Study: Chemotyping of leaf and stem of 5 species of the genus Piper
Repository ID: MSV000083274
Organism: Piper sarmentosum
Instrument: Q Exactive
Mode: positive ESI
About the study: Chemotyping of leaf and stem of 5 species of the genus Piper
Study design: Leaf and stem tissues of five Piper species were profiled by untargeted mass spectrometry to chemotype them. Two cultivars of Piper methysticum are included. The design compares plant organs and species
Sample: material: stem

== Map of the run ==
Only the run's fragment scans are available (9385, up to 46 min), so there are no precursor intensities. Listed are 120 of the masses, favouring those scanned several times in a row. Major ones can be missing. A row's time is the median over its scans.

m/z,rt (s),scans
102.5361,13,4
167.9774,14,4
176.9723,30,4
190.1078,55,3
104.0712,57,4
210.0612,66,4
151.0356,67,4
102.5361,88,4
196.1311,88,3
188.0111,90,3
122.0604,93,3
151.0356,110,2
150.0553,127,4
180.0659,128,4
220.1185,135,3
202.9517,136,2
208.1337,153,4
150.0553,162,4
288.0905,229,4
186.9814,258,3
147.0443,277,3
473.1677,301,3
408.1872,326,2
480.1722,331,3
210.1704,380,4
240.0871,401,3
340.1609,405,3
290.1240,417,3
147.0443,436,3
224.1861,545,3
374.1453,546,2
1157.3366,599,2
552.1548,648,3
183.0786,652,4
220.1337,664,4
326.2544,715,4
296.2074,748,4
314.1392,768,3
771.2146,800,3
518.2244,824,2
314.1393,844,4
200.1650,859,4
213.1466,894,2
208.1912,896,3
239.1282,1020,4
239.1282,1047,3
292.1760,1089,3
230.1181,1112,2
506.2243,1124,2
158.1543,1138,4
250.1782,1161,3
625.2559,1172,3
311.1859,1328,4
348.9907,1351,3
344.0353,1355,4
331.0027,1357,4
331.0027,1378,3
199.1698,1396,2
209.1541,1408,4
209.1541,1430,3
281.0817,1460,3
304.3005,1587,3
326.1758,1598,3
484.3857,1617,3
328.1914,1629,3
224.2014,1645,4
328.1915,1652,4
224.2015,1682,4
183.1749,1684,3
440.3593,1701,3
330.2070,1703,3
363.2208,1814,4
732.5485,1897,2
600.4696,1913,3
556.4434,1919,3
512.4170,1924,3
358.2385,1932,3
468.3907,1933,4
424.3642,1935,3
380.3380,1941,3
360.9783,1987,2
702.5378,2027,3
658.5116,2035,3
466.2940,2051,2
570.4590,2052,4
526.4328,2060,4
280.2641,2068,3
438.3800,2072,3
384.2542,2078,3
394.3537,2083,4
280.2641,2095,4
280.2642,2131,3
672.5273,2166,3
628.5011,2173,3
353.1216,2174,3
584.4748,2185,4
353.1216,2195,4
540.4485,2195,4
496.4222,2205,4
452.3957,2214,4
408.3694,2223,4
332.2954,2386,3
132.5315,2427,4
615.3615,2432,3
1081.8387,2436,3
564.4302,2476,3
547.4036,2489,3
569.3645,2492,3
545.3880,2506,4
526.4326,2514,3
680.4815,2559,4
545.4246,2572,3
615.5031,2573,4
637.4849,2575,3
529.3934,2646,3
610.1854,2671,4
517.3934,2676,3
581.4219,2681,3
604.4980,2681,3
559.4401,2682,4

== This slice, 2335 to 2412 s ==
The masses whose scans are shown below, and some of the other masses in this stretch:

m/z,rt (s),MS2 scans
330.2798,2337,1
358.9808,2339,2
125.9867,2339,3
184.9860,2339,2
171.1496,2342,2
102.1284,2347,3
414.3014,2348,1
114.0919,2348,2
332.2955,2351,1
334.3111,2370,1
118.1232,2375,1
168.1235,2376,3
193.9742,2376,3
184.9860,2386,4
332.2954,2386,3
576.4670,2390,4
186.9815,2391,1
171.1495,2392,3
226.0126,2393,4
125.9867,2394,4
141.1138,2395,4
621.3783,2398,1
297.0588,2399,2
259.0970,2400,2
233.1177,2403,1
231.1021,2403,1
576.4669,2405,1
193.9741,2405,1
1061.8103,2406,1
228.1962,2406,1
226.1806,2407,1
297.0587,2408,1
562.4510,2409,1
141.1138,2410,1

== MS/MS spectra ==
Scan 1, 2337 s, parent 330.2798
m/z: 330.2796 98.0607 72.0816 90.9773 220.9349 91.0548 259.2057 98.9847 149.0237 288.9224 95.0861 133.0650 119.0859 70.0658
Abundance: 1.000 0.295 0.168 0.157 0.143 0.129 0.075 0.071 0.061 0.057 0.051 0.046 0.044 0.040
Best ion formula, uncertain: C22H36NO+.

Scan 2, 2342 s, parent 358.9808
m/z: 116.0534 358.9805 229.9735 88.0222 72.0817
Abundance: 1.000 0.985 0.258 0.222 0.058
Probably not a sample metabolite as such: aluminium adduct ion, AlC15H8O7S+.

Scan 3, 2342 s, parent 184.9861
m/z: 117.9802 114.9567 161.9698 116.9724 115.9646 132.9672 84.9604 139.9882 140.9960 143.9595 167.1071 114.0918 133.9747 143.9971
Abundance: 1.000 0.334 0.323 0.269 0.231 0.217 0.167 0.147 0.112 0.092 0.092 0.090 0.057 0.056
Likely inorganic or metal-containing ion.

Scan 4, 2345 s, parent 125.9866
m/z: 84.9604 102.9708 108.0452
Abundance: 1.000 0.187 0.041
Probably not a sample metabolite as such: calcium adduct ion, CaC3H4NO2+.

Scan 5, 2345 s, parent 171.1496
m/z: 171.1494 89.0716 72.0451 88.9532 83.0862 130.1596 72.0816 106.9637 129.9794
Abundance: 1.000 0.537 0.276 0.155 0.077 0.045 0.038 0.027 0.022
Assigned ions: 89.0716 C3H9N2O+, 83.0862 C6H11+, 72.0816 C4H10N+, 72.0451 C3H6NO+. [M+H]+ of C9H18N2O; best candidate, uncertain: 3-Cyclohexyl-1,1-dimethylurea, CN(C)C(=O)NC1CCCCC1.
Possible structures for C9H18N2O [M+H]+ (probability):
  3-Cyclohexyl-1,1-dimethylurea, CN(C)C(=O)NC1CCCCC1: 0.55
  not listed: 0.45

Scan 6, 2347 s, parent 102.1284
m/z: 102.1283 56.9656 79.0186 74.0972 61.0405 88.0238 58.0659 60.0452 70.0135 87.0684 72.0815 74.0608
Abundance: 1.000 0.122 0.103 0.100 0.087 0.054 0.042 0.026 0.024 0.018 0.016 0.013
Precursor loses C2H4 to 74.0972. Best ion formula, uncertain: C6H16N+.

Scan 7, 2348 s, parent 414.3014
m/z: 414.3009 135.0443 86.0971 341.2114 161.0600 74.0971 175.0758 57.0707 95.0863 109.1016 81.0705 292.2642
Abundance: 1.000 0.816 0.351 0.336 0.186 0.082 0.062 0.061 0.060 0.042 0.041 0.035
Fragments: 341.2114 C22H29O3+, 161.0600 C10H9O2+, 135.0443 C8H7O2+, 86.0971 C5H12N+. C26H40NO3+; most likely C26H39NO3 as [M+H]+. No structure assigned. Likely class: Benzodioxoles.

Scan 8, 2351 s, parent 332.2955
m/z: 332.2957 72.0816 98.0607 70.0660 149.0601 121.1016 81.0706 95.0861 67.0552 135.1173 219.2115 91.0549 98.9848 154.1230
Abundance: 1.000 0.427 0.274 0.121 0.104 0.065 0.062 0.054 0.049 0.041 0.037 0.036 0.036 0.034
Fragments: 98.0607 C5H8NO+, 72.0816 C4H10N+. C22H38NO+; most likely C22H37NO as [M+H]+. No structure assigned.

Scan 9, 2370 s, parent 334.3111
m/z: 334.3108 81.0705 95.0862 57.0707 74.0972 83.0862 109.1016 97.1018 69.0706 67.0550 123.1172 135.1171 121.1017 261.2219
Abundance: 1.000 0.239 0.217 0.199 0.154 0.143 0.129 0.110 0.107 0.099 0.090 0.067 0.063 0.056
The ion is C22H40NO+.

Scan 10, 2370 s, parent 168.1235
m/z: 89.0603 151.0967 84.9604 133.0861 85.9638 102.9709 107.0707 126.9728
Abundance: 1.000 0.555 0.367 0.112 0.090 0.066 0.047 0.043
Precursor loses NH3 to 151.0967, H2O + NH3 to 133.0861. Fragments: 151.0967 C6H15O4+, 89.0603 C4H9O2+. Tentatively Triethylene glycol, OCCOCCOCCO or a related isomer (C6H14O4, [M+NH4]+). Likely class: Organooxygen compounds.
Possible structures for C6H14O4 [M+NH4]+ (probability):
  Triethylene glycol, OCCOCCOCCO: 0.49
  not listed: 0.51

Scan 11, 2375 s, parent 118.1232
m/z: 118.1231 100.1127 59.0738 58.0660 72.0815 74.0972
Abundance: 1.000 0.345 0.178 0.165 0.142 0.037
Precursor loses H2O to 100.1127, C2H6O to 72.0815. Likely N,N-Diethylethanolamine, CCN(CC)CCO (C6H15NO, [M+H]+). Likely class: Organonitrogen compounds.
Possible structures for C6H15NO [M+H]+ (probability):
  N,N-Diethylethanolamine, CCN(CC)CCO: 0.80
  not listed: 0.20

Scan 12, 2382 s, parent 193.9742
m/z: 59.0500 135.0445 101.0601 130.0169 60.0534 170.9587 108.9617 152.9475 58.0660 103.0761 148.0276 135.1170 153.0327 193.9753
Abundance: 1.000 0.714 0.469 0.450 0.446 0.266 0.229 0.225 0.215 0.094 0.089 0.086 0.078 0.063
Unknown.

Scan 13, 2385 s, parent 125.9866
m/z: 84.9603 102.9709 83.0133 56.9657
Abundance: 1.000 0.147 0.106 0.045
Probably not a sample metabolite as such: calcium adduct ion, CaC3H4NO2+.

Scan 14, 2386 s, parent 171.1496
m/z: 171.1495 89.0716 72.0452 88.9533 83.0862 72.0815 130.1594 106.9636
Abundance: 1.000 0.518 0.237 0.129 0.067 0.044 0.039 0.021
[M+H]+ of C9H18N2O; best candidate, uncertain: 3-Cyclohexyl-1,1-dimethylurea, CN(C)C(=O)NC1CCCCC1.
Possible structures for C9H18N2O [M+H]+ (probability):
  3-Cyclohexyl-1,1-dimethylurea, CN(C)C(=O)NC1CCCCC1: 0.55
  not listed: 0.45

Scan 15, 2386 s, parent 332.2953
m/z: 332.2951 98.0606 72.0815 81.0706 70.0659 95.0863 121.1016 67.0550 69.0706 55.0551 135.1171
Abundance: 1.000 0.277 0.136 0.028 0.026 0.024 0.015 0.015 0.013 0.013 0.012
Fragments: 98.0606 C5H8NO+, 81.0706 C6H9+, 72.0815 C4H10N+. C22H38NO+; most likely C22H37NO as [M+H]+. No structure assigned.

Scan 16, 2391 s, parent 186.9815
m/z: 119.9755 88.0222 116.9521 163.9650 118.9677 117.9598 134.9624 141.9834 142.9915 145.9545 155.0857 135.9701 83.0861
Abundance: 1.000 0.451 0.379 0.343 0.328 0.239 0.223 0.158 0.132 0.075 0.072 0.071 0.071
Likely inorganic or metal-containing ion.

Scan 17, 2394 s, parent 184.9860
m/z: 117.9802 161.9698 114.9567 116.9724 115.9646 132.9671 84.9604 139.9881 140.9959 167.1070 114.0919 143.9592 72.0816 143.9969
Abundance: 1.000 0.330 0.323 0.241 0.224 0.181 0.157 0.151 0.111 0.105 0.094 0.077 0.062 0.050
Likely inorganic or metal-containing ion.

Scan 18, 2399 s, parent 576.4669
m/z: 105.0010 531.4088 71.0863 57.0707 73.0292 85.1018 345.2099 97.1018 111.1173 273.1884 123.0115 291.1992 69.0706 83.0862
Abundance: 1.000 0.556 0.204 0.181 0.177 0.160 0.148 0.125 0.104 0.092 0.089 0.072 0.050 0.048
Assigned product ions: 531.4088 C30H59O5S+, 105.0010 C3H5O2S+, 71.0863 C5H11+, 57.0707 C4H9+. C32H66NO5S+; most likely C32H62O5S as [M+NH4]+. No structure assigned. Likely class: Carboxylic acids and derivatives.
Possible structures for C32H62O5S [M+NH4]+ (probability):
  CCCCCCCCCCCCCCOC(=O)CCS(=O)CCC(=O)OCCCCCCCCCCCC (in silico): 0.20
  not listed: 0.80

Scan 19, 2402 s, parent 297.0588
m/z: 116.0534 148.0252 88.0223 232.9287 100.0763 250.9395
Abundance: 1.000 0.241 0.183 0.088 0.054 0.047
Neutral formula C10H20N2S4 ([M+H]+); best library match Disulfiram, SMILES CCN(CC)C(=S)SSC(=S)N(CC)CC. Class: Organic nitrogen compounds / Organonitrogen compounds.

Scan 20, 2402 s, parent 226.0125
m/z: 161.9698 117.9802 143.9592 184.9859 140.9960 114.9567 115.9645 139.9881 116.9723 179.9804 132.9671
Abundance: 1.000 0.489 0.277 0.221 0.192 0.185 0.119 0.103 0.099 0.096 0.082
Likely inorganic or metal-containing ion.

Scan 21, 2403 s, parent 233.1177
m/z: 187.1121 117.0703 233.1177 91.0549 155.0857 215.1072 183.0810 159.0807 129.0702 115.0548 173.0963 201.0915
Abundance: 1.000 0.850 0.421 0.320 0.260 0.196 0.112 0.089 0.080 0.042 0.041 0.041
Neutral formula C14H16O3 ([M+H]+); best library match Dihydrokavain, SMILES COC1=CC(=O)OC(CCc2ccccc2)C1. Belongs to Phenylpropanoids and polyketides / Kavalactones.

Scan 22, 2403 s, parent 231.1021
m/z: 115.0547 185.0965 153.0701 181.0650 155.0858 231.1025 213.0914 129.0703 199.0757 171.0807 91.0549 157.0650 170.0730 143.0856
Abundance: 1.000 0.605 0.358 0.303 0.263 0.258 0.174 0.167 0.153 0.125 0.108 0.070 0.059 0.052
Level 2: Kawain | C14H14O3 | [M+H]+ | O=C1C=C(OC)CC(C=Cc2ccccc2)O1. (Phenylpropanoids and polyketides > Kavalactones)

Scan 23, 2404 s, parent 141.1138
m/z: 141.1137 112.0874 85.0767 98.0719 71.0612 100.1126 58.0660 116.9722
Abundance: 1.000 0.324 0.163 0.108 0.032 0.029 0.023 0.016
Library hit: Methenamine; C6H12N4; [M+H]+; C1N2CN3CN1CN(C2)C3. Compound class: Triazinanes.

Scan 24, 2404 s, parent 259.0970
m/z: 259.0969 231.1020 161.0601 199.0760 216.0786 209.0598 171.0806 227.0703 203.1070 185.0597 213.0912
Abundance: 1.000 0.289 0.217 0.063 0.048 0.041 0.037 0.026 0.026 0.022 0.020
Neutral formula C15H14O4 ([M+H]+); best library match Yangonin, SMILES COc1ccc(C=Cc2cc(OC)cc(=O)o2)cc1. Class: Phenylpropanoids and polyketides / Kavalactones.

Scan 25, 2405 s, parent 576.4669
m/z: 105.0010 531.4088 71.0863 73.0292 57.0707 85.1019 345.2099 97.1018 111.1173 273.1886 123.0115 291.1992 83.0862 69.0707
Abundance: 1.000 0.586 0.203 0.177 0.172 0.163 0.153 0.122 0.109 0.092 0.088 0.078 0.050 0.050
C32H66NO5S+; most likely C32H62O5S as [M+NH4]+. No structure assigned. Likely class: Carboxylic acids and derivatives.
Possible structures for C32H62O5S [M+NH4]+ (probability):
  CCCCCCCCCCCCCCOC(=O)CCS(=O)CCC(=O)OCCCCCCCCCCCC (in silico): 0.20
  not listed: 0.80

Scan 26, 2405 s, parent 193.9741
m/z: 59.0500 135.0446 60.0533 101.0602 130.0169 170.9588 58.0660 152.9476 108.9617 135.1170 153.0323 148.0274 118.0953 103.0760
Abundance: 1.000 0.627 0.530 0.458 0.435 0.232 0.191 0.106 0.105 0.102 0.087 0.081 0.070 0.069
Unassigned.

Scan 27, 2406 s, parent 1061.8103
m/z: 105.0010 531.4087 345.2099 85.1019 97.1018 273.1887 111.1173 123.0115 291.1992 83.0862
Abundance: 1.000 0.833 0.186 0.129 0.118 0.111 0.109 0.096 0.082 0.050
Best ion formula, uncertain: C60H117O10S2+.

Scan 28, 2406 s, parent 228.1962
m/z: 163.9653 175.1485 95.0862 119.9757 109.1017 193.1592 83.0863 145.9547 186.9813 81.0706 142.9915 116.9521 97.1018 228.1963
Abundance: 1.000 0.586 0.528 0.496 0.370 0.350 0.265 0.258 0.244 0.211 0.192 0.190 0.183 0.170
Precursor loses H2O + NH3 to 193.1592. The ion is C13H26NO2+.

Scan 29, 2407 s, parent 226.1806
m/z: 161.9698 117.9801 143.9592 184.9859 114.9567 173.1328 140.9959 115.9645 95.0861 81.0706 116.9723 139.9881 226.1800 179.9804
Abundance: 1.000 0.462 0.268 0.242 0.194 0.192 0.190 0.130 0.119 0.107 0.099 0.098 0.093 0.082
Best ion formula, uncertain: C13H24NO2+. A better scan would help confirm this. Some main peaks are unassigned, so the spectrum may be mixed.

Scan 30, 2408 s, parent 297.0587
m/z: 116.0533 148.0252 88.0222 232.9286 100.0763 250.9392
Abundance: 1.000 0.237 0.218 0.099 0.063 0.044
[M+H]+ of Disulfiram (C10H20N2S4); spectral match. CCN(CC)C(=S)SSC(=S)N(CC)CC. (Organonitrogen compounds)

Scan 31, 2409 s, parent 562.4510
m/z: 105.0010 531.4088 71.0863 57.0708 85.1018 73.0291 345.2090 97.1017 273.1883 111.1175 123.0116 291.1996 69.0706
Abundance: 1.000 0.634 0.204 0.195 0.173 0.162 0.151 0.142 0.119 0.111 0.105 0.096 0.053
Precursor loses CH5N to 531.4088. Small ions: 111.1175 C8H15+, 97.1017 C7H13+. Formula candidates: C31H64NO5S+, score 0.11.

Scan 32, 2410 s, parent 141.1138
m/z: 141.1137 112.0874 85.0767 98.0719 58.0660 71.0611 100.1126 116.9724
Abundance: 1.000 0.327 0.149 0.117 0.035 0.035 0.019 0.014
Putatively Methenamine (C6H12N4, [M+H]+): C1N2CN3CN1CN(C2)C3. (Triazinanes)

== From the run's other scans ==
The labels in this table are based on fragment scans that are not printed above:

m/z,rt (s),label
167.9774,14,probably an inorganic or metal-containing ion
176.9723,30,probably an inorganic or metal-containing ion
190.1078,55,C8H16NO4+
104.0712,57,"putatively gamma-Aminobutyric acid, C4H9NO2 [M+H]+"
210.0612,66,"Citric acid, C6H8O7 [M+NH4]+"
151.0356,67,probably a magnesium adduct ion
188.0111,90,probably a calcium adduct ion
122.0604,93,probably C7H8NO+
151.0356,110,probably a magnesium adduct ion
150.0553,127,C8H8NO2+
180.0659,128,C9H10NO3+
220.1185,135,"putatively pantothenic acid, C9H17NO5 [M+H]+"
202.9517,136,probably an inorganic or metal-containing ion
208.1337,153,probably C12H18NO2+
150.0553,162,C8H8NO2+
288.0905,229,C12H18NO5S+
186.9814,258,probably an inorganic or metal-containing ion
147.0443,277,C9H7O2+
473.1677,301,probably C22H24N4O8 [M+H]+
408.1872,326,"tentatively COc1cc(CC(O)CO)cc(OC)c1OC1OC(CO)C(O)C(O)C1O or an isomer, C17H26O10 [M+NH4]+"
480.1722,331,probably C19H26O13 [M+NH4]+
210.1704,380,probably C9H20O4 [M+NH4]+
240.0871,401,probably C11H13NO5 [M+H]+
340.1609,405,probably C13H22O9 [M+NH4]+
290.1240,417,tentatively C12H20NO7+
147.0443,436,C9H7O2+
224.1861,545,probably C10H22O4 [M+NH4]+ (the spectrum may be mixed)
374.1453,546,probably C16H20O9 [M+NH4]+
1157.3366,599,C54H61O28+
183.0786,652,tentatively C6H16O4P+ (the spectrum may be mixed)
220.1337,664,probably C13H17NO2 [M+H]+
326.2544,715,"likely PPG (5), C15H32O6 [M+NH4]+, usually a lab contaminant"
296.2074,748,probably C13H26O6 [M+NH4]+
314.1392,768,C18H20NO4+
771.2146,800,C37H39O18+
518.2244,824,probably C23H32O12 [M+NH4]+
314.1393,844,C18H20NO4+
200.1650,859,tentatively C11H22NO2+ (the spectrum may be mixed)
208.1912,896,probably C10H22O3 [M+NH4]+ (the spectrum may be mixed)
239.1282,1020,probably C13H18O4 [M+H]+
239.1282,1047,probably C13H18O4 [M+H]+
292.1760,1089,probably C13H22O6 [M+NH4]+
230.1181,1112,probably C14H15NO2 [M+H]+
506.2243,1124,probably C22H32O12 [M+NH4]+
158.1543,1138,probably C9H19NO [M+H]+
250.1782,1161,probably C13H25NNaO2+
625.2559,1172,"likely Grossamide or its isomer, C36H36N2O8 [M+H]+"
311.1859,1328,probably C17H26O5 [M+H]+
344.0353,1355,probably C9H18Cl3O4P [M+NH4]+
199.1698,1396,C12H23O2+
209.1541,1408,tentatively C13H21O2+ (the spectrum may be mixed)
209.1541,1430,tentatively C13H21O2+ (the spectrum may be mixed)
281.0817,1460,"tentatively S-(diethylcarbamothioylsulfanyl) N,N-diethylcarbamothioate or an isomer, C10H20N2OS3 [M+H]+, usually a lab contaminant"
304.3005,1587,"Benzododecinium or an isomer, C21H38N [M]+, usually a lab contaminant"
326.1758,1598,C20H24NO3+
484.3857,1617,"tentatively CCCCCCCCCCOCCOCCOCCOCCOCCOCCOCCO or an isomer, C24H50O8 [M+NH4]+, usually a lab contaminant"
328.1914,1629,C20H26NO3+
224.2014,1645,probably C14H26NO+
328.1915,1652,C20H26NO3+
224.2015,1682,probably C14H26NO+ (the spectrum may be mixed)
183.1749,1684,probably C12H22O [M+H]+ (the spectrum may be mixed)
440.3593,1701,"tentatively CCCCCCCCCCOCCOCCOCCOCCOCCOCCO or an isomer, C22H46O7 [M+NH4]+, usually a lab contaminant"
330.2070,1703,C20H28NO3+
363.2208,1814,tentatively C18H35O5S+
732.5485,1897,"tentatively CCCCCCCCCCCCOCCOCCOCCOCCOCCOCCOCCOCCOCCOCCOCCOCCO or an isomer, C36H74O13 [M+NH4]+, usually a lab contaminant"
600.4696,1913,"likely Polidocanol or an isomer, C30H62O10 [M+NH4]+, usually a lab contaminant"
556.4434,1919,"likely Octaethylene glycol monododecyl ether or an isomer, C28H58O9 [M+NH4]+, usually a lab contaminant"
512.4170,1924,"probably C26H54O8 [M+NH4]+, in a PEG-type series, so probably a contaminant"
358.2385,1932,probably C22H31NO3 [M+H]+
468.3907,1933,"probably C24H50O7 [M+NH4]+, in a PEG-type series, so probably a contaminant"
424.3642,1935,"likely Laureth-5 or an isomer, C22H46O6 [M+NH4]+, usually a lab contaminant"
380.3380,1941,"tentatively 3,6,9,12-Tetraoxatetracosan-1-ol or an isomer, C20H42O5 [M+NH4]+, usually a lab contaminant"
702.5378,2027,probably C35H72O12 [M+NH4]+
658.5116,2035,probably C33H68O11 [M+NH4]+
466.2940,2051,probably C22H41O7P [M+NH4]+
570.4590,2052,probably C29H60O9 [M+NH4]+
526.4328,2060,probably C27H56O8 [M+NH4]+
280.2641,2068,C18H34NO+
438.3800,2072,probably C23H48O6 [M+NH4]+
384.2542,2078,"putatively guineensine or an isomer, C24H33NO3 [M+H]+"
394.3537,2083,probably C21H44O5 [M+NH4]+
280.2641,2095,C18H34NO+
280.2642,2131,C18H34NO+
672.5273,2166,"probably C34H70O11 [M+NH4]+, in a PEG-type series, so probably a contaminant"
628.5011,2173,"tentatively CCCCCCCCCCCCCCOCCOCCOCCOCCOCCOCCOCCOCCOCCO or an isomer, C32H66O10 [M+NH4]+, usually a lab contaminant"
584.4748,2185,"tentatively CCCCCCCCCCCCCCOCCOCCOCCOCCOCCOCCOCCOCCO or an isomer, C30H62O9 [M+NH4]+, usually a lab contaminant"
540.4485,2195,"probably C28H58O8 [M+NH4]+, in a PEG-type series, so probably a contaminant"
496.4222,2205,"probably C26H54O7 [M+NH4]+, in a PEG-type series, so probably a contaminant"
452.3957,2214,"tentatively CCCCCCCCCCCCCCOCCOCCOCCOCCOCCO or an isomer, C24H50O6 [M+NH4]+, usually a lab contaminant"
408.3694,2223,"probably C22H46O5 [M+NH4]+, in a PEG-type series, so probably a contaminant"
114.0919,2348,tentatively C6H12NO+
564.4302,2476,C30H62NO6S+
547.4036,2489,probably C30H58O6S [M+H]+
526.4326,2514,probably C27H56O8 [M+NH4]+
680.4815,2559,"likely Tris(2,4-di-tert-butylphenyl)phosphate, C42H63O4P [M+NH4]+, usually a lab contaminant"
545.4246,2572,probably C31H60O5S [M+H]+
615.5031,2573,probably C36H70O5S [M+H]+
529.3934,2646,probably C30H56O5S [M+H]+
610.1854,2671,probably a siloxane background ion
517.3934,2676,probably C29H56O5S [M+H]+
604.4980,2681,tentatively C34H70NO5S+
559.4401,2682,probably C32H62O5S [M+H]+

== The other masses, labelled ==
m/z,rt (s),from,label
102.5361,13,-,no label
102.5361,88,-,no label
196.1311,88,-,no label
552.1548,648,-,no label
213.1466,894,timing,probably [M+Na]+ of the molecule that gives 208.1912 (C10H22O3)
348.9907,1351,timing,probably [M+Na]+ of the molecule that gives 344.0353 (C9H18Cl3O4P)
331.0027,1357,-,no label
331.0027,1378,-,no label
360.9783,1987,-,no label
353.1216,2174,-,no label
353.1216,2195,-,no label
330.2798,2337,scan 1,tentatively C22H36NO+
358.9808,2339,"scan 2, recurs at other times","probably an aluminium adduct ion (perhaps background, or a peak's tail)"
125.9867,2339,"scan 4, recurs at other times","probably a calcium adduct ion (perhaps background, or a peak's tail)"
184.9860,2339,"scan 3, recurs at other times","probably an inorganic or metal-containing ion (perhaps background, or a peak's tail)"
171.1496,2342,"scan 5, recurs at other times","tentatively 3-Cyclohexyl-1,1-dimethylurea, C9H18N2O [M+H]+ (perhaps background, or a peak's tail)"
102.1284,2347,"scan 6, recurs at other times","tentatively C6H16N+ (perhaps background, or a peak's tail)"
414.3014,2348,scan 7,probably C26H39NO3 [M+H]+
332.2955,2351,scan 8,probably C22H37NO [M+H]+
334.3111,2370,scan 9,C22H40NO+
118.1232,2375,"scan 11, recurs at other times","likely N,N-Diethylethanolamine, C6H15NO [M+H]+, usually a lab contaminant (perhaps background, or a peak's tail)"
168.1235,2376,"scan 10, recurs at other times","tentatively Triethylene glycol or an isomer, C6H14O4 [M+NH4]+, usually a lab contaminant (perhaps background, or a peak's tail)"
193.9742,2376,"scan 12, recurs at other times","no label (perhaps background, or a peak's tail)"
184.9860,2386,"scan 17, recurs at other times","probably an inorganic or metal-containing ion (perhaps background, or a peak's tail)"
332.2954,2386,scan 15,probably C22H37NO [M+H]+
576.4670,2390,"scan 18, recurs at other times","probably C32H62O5S [M+NH4]+ (perhaps background, or a peak's tail)"
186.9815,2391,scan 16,probably an inorganic or metal-containing ion
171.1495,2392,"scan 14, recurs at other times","tentatively 3-Cyclohexyl-1,1-dimethylurea, C9H18N2O [M+H]+ (perhaps background, or a peak's tail)"
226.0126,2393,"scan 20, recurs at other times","probably an inorganic or metal-containing ion (perhaps background, or a peak's tail)"
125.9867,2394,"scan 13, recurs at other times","probably a calcium adduct ion (perhaps background, or a peak's tail)"
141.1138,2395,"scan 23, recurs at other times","putatively Methenamine, C6H12N4 [M+H]+, usually a lab contaminant (perhaps background, or a peak's tail)"
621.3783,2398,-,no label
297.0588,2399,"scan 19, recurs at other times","putatively Disulfiram, C10H20N2S4 [M+H]+ (perhaps background, or a peak's tail)"
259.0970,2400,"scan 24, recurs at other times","putatively Yangonin, C15H14O4 [M+H]+ (perhaps background, or a peak's tail)"
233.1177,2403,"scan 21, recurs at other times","putatively Dihydrokavain, C14H16O3 [M+H]+ (perhaps background, or a peak's tail)"
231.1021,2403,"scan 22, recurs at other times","putatively Kawain, C14H14O3 [M+H]+ (perhaps background, or a peak's tail)"
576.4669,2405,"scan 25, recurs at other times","probably C32H62O5S [M+NH4]+ (perhaps background, or a peak's tail)"
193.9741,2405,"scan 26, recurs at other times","no label (perhaps background, or a peak's tail)"
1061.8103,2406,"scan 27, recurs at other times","tentatively C60H117O10S2+ (perhaps background, or a peak's tail)"
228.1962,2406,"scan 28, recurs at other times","C13H26NO2+ (perhaps background, or a peak's tail)"
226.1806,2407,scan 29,tentatively C13H24NO2+ (the spectrum may be mixed)
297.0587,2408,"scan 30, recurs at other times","putatively Disulfiram, C10H20N2S4 [M+H]+ (perhaps background, or a peak's tail)"
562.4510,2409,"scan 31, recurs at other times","no label (perhaps background, or a peak's tail)"
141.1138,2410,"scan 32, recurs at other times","putatively Methenamine, C6H12N4 [M+H]+, usually a lab contaminant (perhaps background, or a peak's tail)"
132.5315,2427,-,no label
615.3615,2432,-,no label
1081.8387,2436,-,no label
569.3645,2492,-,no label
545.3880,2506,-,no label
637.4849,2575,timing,probably [M+Na]+ of the molecule that gives 615.5031 (C36H70O5S)
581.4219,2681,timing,probably [M+Na]+ of the molecule that gives 559.4401 (C32H62O5S)

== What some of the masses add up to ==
- At 896 s, 2 masses probably come from one molecule, C10H22O3: 208.1912 [M+NH4]+ and 213.1466 [M+Na]+.
- At 1355 s, 2 masses probably come from one molecule, C9H18Cl3O4P: 344.0353 [M+NH4]+ and 348.9907 [M+Na]+.
- At 2573 s, 2 masses probably come from one molecule, C36H70O5S: 615.5031 [M+H]+ and 637.4849 [M+Na]+.
- At 2682 s, 2 masses probably come from one molecule, C32H62O5S: 559.4401 [M+H]+ and 581.4219 [M+Na]+.